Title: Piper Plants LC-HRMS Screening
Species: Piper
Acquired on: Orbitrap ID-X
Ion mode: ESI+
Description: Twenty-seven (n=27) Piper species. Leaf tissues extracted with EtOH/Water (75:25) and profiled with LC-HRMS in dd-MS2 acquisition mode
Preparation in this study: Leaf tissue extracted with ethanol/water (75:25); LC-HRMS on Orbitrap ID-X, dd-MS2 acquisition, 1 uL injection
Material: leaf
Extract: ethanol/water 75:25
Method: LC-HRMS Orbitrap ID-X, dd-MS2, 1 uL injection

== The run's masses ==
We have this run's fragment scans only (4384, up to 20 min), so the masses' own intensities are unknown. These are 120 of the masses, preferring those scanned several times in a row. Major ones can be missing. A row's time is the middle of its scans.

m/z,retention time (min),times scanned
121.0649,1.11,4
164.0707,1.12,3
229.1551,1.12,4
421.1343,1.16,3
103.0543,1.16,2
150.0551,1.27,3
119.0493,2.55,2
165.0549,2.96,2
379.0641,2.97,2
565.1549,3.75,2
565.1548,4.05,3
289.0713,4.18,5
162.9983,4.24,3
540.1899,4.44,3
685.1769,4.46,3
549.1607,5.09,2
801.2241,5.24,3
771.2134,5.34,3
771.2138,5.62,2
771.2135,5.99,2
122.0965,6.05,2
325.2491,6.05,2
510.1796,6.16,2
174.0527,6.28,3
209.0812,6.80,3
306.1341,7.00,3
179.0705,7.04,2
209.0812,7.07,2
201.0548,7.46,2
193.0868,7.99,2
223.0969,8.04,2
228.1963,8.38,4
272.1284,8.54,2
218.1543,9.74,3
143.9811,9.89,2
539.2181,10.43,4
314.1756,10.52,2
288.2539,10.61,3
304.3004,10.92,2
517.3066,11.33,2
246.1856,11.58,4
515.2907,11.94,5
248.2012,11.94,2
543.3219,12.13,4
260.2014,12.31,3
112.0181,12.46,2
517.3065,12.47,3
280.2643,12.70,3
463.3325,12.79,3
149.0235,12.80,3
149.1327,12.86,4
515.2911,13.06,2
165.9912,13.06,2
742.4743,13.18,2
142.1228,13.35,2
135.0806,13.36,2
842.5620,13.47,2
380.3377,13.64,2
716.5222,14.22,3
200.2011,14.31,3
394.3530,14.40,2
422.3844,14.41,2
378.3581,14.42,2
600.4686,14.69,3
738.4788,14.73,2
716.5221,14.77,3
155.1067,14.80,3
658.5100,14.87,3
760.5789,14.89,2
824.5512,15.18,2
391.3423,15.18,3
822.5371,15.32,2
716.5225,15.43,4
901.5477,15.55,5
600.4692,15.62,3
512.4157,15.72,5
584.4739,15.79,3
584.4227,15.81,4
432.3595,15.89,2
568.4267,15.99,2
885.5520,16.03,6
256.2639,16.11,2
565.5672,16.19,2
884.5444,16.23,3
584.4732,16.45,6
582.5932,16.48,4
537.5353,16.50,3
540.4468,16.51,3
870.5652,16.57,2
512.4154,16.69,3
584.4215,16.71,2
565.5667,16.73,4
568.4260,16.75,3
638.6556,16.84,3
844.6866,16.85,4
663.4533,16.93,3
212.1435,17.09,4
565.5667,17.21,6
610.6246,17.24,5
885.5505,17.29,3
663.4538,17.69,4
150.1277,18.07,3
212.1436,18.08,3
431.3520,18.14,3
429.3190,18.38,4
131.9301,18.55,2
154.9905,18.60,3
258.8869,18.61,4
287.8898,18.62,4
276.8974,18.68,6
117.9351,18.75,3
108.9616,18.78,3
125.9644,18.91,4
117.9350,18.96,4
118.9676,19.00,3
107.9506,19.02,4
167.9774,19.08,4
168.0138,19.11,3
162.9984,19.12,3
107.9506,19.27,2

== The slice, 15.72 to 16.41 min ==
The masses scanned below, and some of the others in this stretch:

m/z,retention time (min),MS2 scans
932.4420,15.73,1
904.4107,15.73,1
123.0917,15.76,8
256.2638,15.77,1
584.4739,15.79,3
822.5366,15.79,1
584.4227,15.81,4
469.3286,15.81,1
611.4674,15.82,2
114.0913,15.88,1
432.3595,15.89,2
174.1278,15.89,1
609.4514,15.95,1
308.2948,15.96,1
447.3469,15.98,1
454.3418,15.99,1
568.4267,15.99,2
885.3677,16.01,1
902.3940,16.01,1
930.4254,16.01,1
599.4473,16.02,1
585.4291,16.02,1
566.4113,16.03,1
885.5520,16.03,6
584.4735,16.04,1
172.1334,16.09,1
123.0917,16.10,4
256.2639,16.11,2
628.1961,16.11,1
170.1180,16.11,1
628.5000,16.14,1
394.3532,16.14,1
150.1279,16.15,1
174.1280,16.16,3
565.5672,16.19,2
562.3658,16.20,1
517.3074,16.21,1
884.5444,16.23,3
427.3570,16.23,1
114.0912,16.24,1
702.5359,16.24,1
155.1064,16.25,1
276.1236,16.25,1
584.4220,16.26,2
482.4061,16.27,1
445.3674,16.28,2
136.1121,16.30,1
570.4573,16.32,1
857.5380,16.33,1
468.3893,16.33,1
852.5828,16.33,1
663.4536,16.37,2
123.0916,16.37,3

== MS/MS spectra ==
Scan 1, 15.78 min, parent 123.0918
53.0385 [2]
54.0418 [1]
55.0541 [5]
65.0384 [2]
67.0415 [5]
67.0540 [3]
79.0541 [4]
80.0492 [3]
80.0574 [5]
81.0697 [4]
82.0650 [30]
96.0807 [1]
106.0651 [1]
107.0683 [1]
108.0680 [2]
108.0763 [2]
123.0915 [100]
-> Formula C7H10N2, ion [M+H]+. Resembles 2,3,5-Trimethylpyrazine (Cc1cnc(C)c(C)n1) but not peak for peak; possibly an isomer. Belongs to Organoheterocyclic compounds / Diazines.
Fragment ions:
53.0385 C4H5+
55.0541 C4H7+
80.0492 C5H6N+
82.0650 C5H8N+
96.0807 C6H10N+
123.0915 precursor

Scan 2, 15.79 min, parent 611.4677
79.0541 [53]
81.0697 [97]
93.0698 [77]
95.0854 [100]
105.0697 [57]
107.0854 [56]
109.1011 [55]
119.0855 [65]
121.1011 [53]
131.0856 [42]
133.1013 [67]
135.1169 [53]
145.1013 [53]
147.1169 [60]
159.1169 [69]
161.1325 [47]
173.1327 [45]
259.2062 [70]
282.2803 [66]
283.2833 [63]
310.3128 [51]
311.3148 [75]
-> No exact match. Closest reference: DG 36:6 ([M+H]+ 613.4827), shifted by -2.0157 (-H2). 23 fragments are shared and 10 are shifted. Likely C39H62O5, observed as [M+H]+. The scaffold is a hypothesis.
Fragment ions:
79.0541 C6H7+
81.0697 C6H9+
93.0698 C7H9+
95.0854 C7H11+
105.0697 C8H9+
107.0854 C8H11+
109.1011 C8H13+
119.0855 C9H11+
121.1011 C9H13+
131.0856 C10H11+
133.1013 C10H13+
135.1169 C10H15+
145.1013 C11H13+
147.1169 C11H15+
159.1169 C12H15+
161.1325 C12H17+
173.1327 C13H17+
259.2062 C18H27O+

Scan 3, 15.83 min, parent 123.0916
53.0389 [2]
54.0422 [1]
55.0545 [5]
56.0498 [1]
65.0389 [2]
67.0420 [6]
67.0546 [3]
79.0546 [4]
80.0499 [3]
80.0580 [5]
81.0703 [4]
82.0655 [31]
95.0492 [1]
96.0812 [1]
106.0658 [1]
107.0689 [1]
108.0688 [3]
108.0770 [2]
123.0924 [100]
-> Level 3: C7H10N2 | [M+H]+ | 2,3,5-Trimethylpyrazine or isomer | c1(C)cnc(C)c(C)n1. Class: Organoheterocyclic compounds > Diazines.
Fragment ions:
53.0389 C4H5+
55.0545 C4H7+
56.0498 C3H6N+
80.0499 C5H6N+
82.0655 C5H8N+
96.0812 C6H10N+
108.0688 C6H8N2+•
123.0924 precursor

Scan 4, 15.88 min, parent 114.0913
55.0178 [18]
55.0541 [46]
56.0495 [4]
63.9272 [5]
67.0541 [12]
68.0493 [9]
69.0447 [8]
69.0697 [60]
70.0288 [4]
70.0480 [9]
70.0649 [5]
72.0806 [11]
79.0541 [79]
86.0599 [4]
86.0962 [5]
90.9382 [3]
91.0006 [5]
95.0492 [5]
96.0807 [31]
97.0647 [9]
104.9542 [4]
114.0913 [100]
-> Composition C6H12NO+; not identified further.
Fragment ions:
55.0178 C3H3O+
55.0541 C4H7+
56.0495 C3H6N+
67.0541 C5H7+
68.0493 C4H6N+
69.0697 C5H9+
70.0288 C3H4NO+
70.0649 C4H8N+
72.0806 C4H10N+
79.0541 C6H7+
86.0599 C4H8NO+
86.0962 C5H12N+
96.0807 C6H10N+
97.0647 C6H9O+
114.0913 precursor

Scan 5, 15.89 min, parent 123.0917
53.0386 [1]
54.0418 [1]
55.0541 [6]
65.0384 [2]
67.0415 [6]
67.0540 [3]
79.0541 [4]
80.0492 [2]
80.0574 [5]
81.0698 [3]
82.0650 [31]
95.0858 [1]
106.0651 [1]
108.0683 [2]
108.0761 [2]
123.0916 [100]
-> Formula C7H10N2, ion [M+H]+. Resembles 2,3,5-Trimethylpyrazine (n1cc(C)nc(C)c1C) but not peak for peak; possibly an isomer. Compound class: Diazines.
Fragment ions:
53.0386 C4H5+
55.0541 C4H7+
80.0492 C5H6N+
82.0650 C5H8N+
123.0916 precursor

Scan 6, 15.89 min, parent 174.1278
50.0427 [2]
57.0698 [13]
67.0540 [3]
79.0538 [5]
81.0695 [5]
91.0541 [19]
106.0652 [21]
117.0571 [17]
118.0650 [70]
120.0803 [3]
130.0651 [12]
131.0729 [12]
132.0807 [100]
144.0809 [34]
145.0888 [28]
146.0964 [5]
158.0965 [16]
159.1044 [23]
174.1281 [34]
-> [M+H]+, C12H15N, CC1=CC(C)(C)Nc2ccccc21, 2,2,4-Trimethyl-1,2-dihydroquinoline [level 2]. Belongs to Organoheterocyclic compounds > Quinolines and derivatives.
Fragment ions:
57.0698 C4H9+
79.0538 C6H7+
91.0541 C7H7+
106.0652 C7H8N+
117.0571 C8H7N+•
118.0650 C8H8N+
120.0803 C8H10N+
130.0651 C9H8N+
131.0729 C9H9N+•
132.0807 C9H10N+
144.0809 C10H10N+
145.0888 C10H11N+•
146.0964 C10H12N+
158.0965 C11H12N+
159.1044 C11H13N+•
174.1281 precursor

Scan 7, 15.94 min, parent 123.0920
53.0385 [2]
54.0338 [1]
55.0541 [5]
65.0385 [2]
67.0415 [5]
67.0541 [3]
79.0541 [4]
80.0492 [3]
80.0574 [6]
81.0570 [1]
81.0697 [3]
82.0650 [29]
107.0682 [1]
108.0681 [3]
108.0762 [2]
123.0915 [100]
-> C7H10N2, [M+H]+: 2,3,5-Trimethylpyrazine or an isomer (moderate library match). Cc1cnc(C)c(C)n1. Compound class: Organoheterocyclic compounds / Diazines.
Fragment ions:
53.0385 C4H5+
54.0338 C3H4N+
55.0541 C4H7+
80.0492 C5H6N+
82.0650 C5H8N+
123.0915 precursor

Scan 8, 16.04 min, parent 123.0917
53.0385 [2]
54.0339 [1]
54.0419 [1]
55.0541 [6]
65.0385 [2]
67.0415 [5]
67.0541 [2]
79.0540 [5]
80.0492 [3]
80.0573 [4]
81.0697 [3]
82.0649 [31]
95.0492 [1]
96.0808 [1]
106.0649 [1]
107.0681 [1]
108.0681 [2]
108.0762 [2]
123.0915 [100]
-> Tentative: 2,3,5-Trimethylpyrazine (C7H10N2, [M+H]+), Cc1cnc(C)c(C)n1, or a close isomer. (Organoheterocyclic compounds / Diazines).
Fragment ions:
53.0385 C4H5+
54.0339 C3H4N+
55.0541 C4H7+
80.0492 C5H6N+
82.0649 C5H8N+
96.0808 C6H10N+
123.0915 precursor

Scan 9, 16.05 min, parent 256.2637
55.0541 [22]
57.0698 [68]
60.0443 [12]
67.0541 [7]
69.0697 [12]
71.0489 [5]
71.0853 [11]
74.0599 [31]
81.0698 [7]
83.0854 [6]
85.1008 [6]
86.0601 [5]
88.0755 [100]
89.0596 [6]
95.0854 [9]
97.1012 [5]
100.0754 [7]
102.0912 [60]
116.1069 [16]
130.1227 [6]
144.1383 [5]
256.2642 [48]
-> Palmitamide, C16H33NO, [M+H]+, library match (level 2). SMILES C(CC)CCCCCCCCCCCCC(N)=O Shorthand FA 16:0 amide. Branching and double-bond position are not determined by this spectrum. Compound class: Lipids and lipid-like molecules > Fatty Acyls.
Fragment ions:
55.0541 C4H7+
57.0698 C4H9+
67.0541 C5H7+
69.0697 C5H9+
71.0489 C4H7O+
71.0853 C5H11+
74.0599 C3H8NO+
81.0698 C6H9+
83.0854 C6H11+
85.1008 C6H13+
86.0601 C4H8NO+
88.0755 C4H10NO+
95.0854 C7H11+
97.1012 C7H13+
100.0754 C5H10NO+
102.0912 C5H12NO+
116.1069 C6H14NO+
130.1227 C7H16NO+
256.2642 precursor

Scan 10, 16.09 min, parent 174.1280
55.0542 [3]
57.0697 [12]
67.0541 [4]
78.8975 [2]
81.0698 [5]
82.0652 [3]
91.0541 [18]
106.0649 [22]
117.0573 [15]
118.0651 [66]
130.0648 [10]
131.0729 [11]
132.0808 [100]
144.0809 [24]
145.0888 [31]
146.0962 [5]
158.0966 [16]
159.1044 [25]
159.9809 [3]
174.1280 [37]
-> 2,2,4-Trimethyl-1,2-dihydroquinoline, C12H15N, [M+H]+, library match (level 2). SMILES CC1=CC(C)(C)Nc2ccccc21. Compound class: Quinolines and derivatives.
Fragment ions:
57.0697 C4H9+
91.0541 C7H7+
106.0649 C7H8N+
117.0573 C8H7N+•
118.0651 C8H8N+
130.0648 C9H8N+
131.0729 C9H9N+•
132.0808 C9H10N+
144.0809 C10H10N+
145.0888 C10H11N+•
146.0962 C10H12N+
158.0966 C11H12N+
159.1044 C11H13N+•
174.1280 precursor

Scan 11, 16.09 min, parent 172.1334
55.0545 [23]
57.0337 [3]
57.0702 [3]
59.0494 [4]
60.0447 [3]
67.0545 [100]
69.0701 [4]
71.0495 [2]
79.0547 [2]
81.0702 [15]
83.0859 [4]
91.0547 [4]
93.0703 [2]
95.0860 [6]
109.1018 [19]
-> Composition C9H18NO2+; not identified further.
Fragment ions:
55.0545 C4H7+
59.0494 C3H7O+
67.0545 C5H7+
69.0701 C5H9+
81.0702 C6H9+
95.0860 C7H11+
109.1018 C8H13+

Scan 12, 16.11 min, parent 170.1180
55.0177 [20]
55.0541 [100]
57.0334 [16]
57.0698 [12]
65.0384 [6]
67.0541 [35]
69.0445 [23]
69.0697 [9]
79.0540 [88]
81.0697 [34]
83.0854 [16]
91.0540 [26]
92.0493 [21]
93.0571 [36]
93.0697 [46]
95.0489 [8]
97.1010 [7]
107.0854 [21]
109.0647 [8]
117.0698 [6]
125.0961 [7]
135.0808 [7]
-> Composition C9H16NO2+; not identified further.
Fragment ions:
55.0177 C3H3O+
55.0541 C4H7+
57.0334 C3H5O+
57.0698 C4H9+
65.0384 C5H5+
67.0541 C5H7+
69.0697 C5H9+
79.0540 C6H7+
81.0697 C6H9+
83.0854 C6H11+
91.0540 C7H7+
92.0493 C6H6N+
93.0571 C6H7N+•
93.0697 C7H9+
95.0489 C6H7O+
97.1010 C7H13+
107.0854 C8H11+
109.0647 C7H9O+
117.0698 C9H9+
125.0961 C8H13O+
135.0808 C9H11O+
Chance of each structure for C9H15NO2 [M+H]+:
azecane-2,10-dione, O=C1CCCCCCCC(=O)N1 (0.10)
something else (0.90)

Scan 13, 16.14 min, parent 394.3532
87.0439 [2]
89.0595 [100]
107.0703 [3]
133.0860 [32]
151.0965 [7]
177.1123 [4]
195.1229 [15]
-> Ion C21H48NO5+, likely [M+NH4]+ of C21H44O5; structure open. Likely class: Organooxygen compounds.
Fragment ions:
151.0965 C6H15O4+
195.1229 C8H19O5+
Chance of each structure for C21H44O5 [M+NH4]+:
2-[2-[2-(2-tridecoxyethoxy)ethoxy]ethoxy]ethanol, CCCCCCCCCCCCCOCCOCCOCCOCCO (0.13)
2-[2-[2-(2-tridecan-7-yloxyethoxy)ethoxy]ethoxy]ethanol, CCCCCCC(CCCCCC)OCCOCCOCCOCCO (0.06)
CCCCCCCCCCCC(C)OCCOCCOCCOCCO (in silico) (0.04)
something else (0.77)

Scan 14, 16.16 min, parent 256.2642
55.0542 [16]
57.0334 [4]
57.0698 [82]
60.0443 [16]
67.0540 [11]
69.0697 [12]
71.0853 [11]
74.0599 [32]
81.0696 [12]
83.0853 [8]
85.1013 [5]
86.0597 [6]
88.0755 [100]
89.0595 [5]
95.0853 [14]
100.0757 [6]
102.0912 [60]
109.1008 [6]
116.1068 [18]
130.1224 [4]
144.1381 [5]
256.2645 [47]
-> C16H33NO, seen as [M+H]+. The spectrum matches Palmitamide, CCCCCCCCCCCCCCCC(N)=O (MSI level 2). In shorthand, FA 16:0 amide. Chain, branch and double-bond positions are not determined. Compound class: Lipids and lipid-like molecules / Fatty Acyls.
Fragment ions:
55.0542 C4H7+
57.0698 C4H9+
67.0540 C5H7+
69.0697 C5H9+
71.0853 C5H11+
74.0599 C3H8NO+
81.0696 C6H9+
83.0853 C6H11+
85.1013 C6H13+
86.0597 C4H8NO+
88.0755 C4H10NO+
95.0853 C7H11+
100.0757 C5H10NO+
102.0912 C5H12NO+
116.1068 C6H14NO+
130.1224 C7H16NO+
256.2645 precursor

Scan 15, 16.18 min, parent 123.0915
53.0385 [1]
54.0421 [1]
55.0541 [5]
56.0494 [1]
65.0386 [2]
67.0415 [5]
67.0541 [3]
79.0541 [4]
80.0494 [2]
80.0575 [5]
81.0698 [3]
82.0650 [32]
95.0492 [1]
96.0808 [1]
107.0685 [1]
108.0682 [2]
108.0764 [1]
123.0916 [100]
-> Level 3: C7H10N2 | [M+H]+ | 2,3,5-Trimethylpyrazine or isomer | Cc1cnc(C)c(C)n1. (Organoheterocyclic compounds / Diazines).
Fragment ions:
53.0385 C4H5+
55.0541 C4H7+
56.0494 C3H6N+
80.0494 C5H6N+
82.0650 C5H8N+
96.0808 C6H10N+
123.0916 precursor

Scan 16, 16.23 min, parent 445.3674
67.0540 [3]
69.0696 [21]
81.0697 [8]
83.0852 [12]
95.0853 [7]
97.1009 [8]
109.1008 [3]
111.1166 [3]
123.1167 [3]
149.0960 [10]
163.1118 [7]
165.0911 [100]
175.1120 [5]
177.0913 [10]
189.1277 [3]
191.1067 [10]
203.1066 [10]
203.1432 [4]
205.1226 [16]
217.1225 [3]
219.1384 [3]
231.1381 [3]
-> Composition C29H49O3+; not identified further. Likely class: Prenol lipids.
Fragment ions:
69.0696 C5H9+
81.0697 C6H9+
83.0852 C6H11+
95.0853 C7H11+
97.1009 C7H13+
149.0960 C10H13O+
163.1118 C11H15O+
165.0911 C10H13O2+
175.1120 C12H15O+
177.0913 C11H13O2+
191.1067 C12H15O2+
203.1066 C13H15O2+
205.1226 C13H17O2+

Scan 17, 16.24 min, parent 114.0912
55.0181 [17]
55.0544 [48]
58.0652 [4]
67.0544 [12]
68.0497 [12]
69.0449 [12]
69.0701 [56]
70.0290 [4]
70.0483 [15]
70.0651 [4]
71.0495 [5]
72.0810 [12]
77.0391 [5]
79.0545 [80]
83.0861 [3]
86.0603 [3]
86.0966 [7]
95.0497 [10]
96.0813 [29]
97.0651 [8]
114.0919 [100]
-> Composition C6H12NO+; not identified further.
Fragment ions:
55.0181 C3H3O+
55.0544 C4H7+
58.0652 C3H8N+
67.0544 C5H7+
68.0497 C4H6N+
69.0701 C5H9+
70.0290 C3H4NO+
70.0651 C4H8N+
72.0810 C4H10N+
79.0545 C6H7+
86.0966 C5H12N+
96.0813 C6H10N+
97.0651 C6H9O+
114.0919 precursor

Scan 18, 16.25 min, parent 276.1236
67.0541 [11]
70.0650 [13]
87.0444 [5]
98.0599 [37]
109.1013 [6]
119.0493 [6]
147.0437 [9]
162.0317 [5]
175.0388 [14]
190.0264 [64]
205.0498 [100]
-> Ion C15H18NO4+, likely [M+H]+ of C15H17NO4; structure open.
Fragment ions:
67.0541 C5H7+
70.0650 C4H8N+
87.0444 C4H7O2+
98.0599 C5H8NO+
109.1013 C8H13+
119.0493 C8H7O+
147.0437 C9H7O2+
175.0388 C10H7O3+
190.0264 C10H6O4+•
205.0498 C11H9O4+
Chance of each structure for C15H17NO4 [M+H]+:
COc1cc2c(cc1C=CC(=O)N1CCCC1)OCO2 (0.49)
COc1cc(C=CC(=O)N2CCCC2)cc2c1OCO2 (0.05)
something else (0.46)

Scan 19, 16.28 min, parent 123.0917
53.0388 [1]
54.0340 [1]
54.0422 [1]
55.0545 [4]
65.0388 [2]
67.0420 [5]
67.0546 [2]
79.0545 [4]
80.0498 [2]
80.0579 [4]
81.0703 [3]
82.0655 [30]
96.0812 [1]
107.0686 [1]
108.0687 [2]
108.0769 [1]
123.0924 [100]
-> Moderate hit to 2,3,5-Trimethylpyrazine, Cc1cnc(C)c(C)n1; C7H10N2 as [M+H]+. The formula is firmer than the structure. Class: Diazines.
Fragment ions:
53.0388 C4H5+
54.0340 C3H4N+
55.0545 C4H7+
80.0498 C5H6N+
82.0655 C5H8N+
96.0812 C6H10N+
123.0924 precursor

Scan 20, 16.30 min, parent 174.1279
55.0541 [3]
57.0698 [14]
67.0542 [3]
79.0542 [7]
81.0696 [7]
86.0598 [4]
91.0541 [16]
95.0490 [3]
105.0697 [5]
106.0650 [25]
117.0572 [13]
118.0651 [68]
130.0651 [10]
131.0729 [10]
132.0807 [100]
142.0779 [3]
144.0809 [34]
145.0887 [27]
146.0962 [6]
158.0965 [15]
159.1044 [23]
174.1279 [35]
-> [M+H]+, C12H15N, CC1=CC(C)(C)Nc2ccccc21, 2,2,4-Trimethyl-1,2-dihydroquinoline [level 2]. (Organoheterocyclic compounds / Quinolines and derivatives).
Fragment ions:
57.0698 C4H9+
79.0542 C6H7+
91.0541 C7H7+
105.0697 C8H9+
106.0650 C7H8N+
117.0572 C8H7N+•
118.0651 C8H8N+
130.0651 C9H8N+
132.0807 C9H10N+
144.0809 C10H10N+
145.0887 C10H11N+•
146.0962 C10H12N+
158.0965 C11H12N+
159.1044 C11H13N+•
174.1279 precursor

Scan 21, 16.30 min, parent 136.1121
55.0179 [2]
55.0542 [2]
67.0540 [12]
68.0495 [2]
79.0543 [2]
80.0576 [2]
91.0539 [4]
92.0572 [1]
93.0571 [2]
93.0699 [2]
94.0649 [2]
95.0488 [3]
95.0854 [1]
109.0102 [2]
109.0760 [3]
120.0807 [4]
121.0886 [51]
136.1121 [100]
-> Composition C9H14N+; not identified further.
Fragment ions:
55.0542 C4H7+
67.0540 C5H7+
91.0539 C7H7+
93.0699 C7H9+
120.0807 C8H10N+
121.0886 C8H11N+•
136.1121 precursor

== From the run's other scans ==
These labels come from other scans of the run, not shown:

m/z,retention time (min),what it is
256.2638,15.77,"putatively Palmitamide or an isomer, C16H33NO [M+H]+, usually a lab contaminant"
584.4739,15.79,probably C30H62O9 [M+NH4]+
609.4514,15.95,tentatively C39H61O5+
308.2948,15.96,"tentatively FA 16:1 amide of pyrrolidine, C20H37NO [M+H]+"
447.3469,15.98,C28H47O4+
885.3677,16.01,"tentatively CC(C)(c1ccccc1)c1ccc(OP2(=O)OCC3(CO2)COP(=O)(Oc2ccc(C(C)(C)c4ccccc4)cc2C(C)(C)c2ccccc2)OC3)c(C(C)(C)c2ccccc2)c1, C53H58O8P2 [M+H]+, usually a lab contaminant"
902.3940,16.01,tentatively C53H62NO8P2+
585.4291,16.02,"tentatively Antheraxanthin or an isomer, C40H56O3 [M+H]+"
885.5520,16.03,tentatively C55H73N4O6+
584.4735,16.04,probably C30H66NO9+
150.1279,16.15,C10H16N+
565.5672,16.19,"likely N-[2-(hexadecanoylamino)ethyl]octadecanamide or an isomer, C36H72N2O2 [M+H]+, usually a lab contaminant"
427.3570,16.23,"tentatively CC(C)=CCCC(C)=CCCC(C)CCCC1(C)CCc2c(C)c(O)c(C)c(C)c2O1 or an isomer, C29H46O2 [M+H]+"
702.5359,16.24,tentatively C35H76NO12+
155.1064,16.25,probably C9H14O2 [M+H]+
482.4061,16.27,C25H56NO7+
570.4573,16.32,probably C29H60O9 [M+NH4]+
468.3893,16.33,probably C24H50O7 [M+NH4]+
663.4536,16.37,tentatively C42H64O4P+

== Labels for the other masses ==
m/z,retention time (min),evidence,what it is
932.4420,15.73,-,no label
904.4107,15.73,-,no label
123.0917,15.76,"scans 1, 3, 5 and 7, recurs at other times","tentatively 2,3,5-Trimethylpyrazine or an isomer, C7H10N2 [M+H]+ (perhaps background, or a peak's tail)"
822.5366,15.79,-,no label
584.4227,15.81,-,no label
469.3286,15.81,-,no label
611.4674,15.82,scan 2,probably C39H62O5 [M+H]+
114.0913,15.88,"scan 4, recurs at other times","C6H12NO+ (perhaps background, or a peak's tail)"
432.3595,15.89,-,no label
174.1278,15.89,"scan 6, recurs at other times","putatively 2,2,4-Trimethyl-1,2-dihydroquinoline, C12H15N [M+H]+, usually a lab contaminant (perhaps background, or a peak's tail)"
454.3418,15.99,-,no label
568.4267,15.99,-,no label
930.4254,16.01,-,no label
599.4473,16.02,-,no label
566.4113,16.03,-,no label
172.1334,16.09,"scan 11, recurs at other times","C9H18NO2+ (perhaps background, or a peak's tail)"
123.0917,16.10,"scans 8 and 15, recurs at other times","tentatively 2,3,5-Trimethylpyrazine or an isomer, C7H10N2 [M+H]+ (perhaps background, or a peak's tail)"
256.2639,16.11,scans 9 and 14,"putatively Palmitamide or an isomer, C16H33NO [M+H]+, usually a lab contaminant"
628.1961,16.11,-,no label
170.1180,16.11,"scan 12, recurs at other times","C9H16NO2+ (perhaps background, or a peak's tail)"
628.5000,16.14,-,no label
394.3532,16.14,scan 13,probably C21H44O5 [M+NH4]+
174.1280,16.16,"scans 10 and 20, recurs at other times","putatively 2,2,4-Trimethyl-1,2-dihydroquinoline, C12H15N [M+H]+, usually a lab contaminant (perhaps background, or a peak's tail)"
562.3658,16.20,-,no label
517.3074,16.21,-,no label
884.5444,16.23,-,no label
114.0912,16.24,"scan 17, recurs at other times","C6H12NO+ (perhaps background, or a peak's tail)"
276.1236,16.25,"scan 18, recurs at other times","probably C15H17NO4 [M+H]+ (perhaps background, or a peak's tail)"
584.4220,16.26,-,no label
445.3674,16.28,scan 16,C29H49O3+
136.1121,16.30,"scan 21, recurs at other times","C9H14N+ (perhaps background, or a peak's tail)"
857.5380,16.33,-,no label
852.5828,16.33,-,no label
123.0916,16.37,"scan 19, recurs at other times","tentatively 2,3,5-Trimethylpyrazine or an isomer, C7H10N2 [M+H]+ (perhaps background, or a peak's tail)"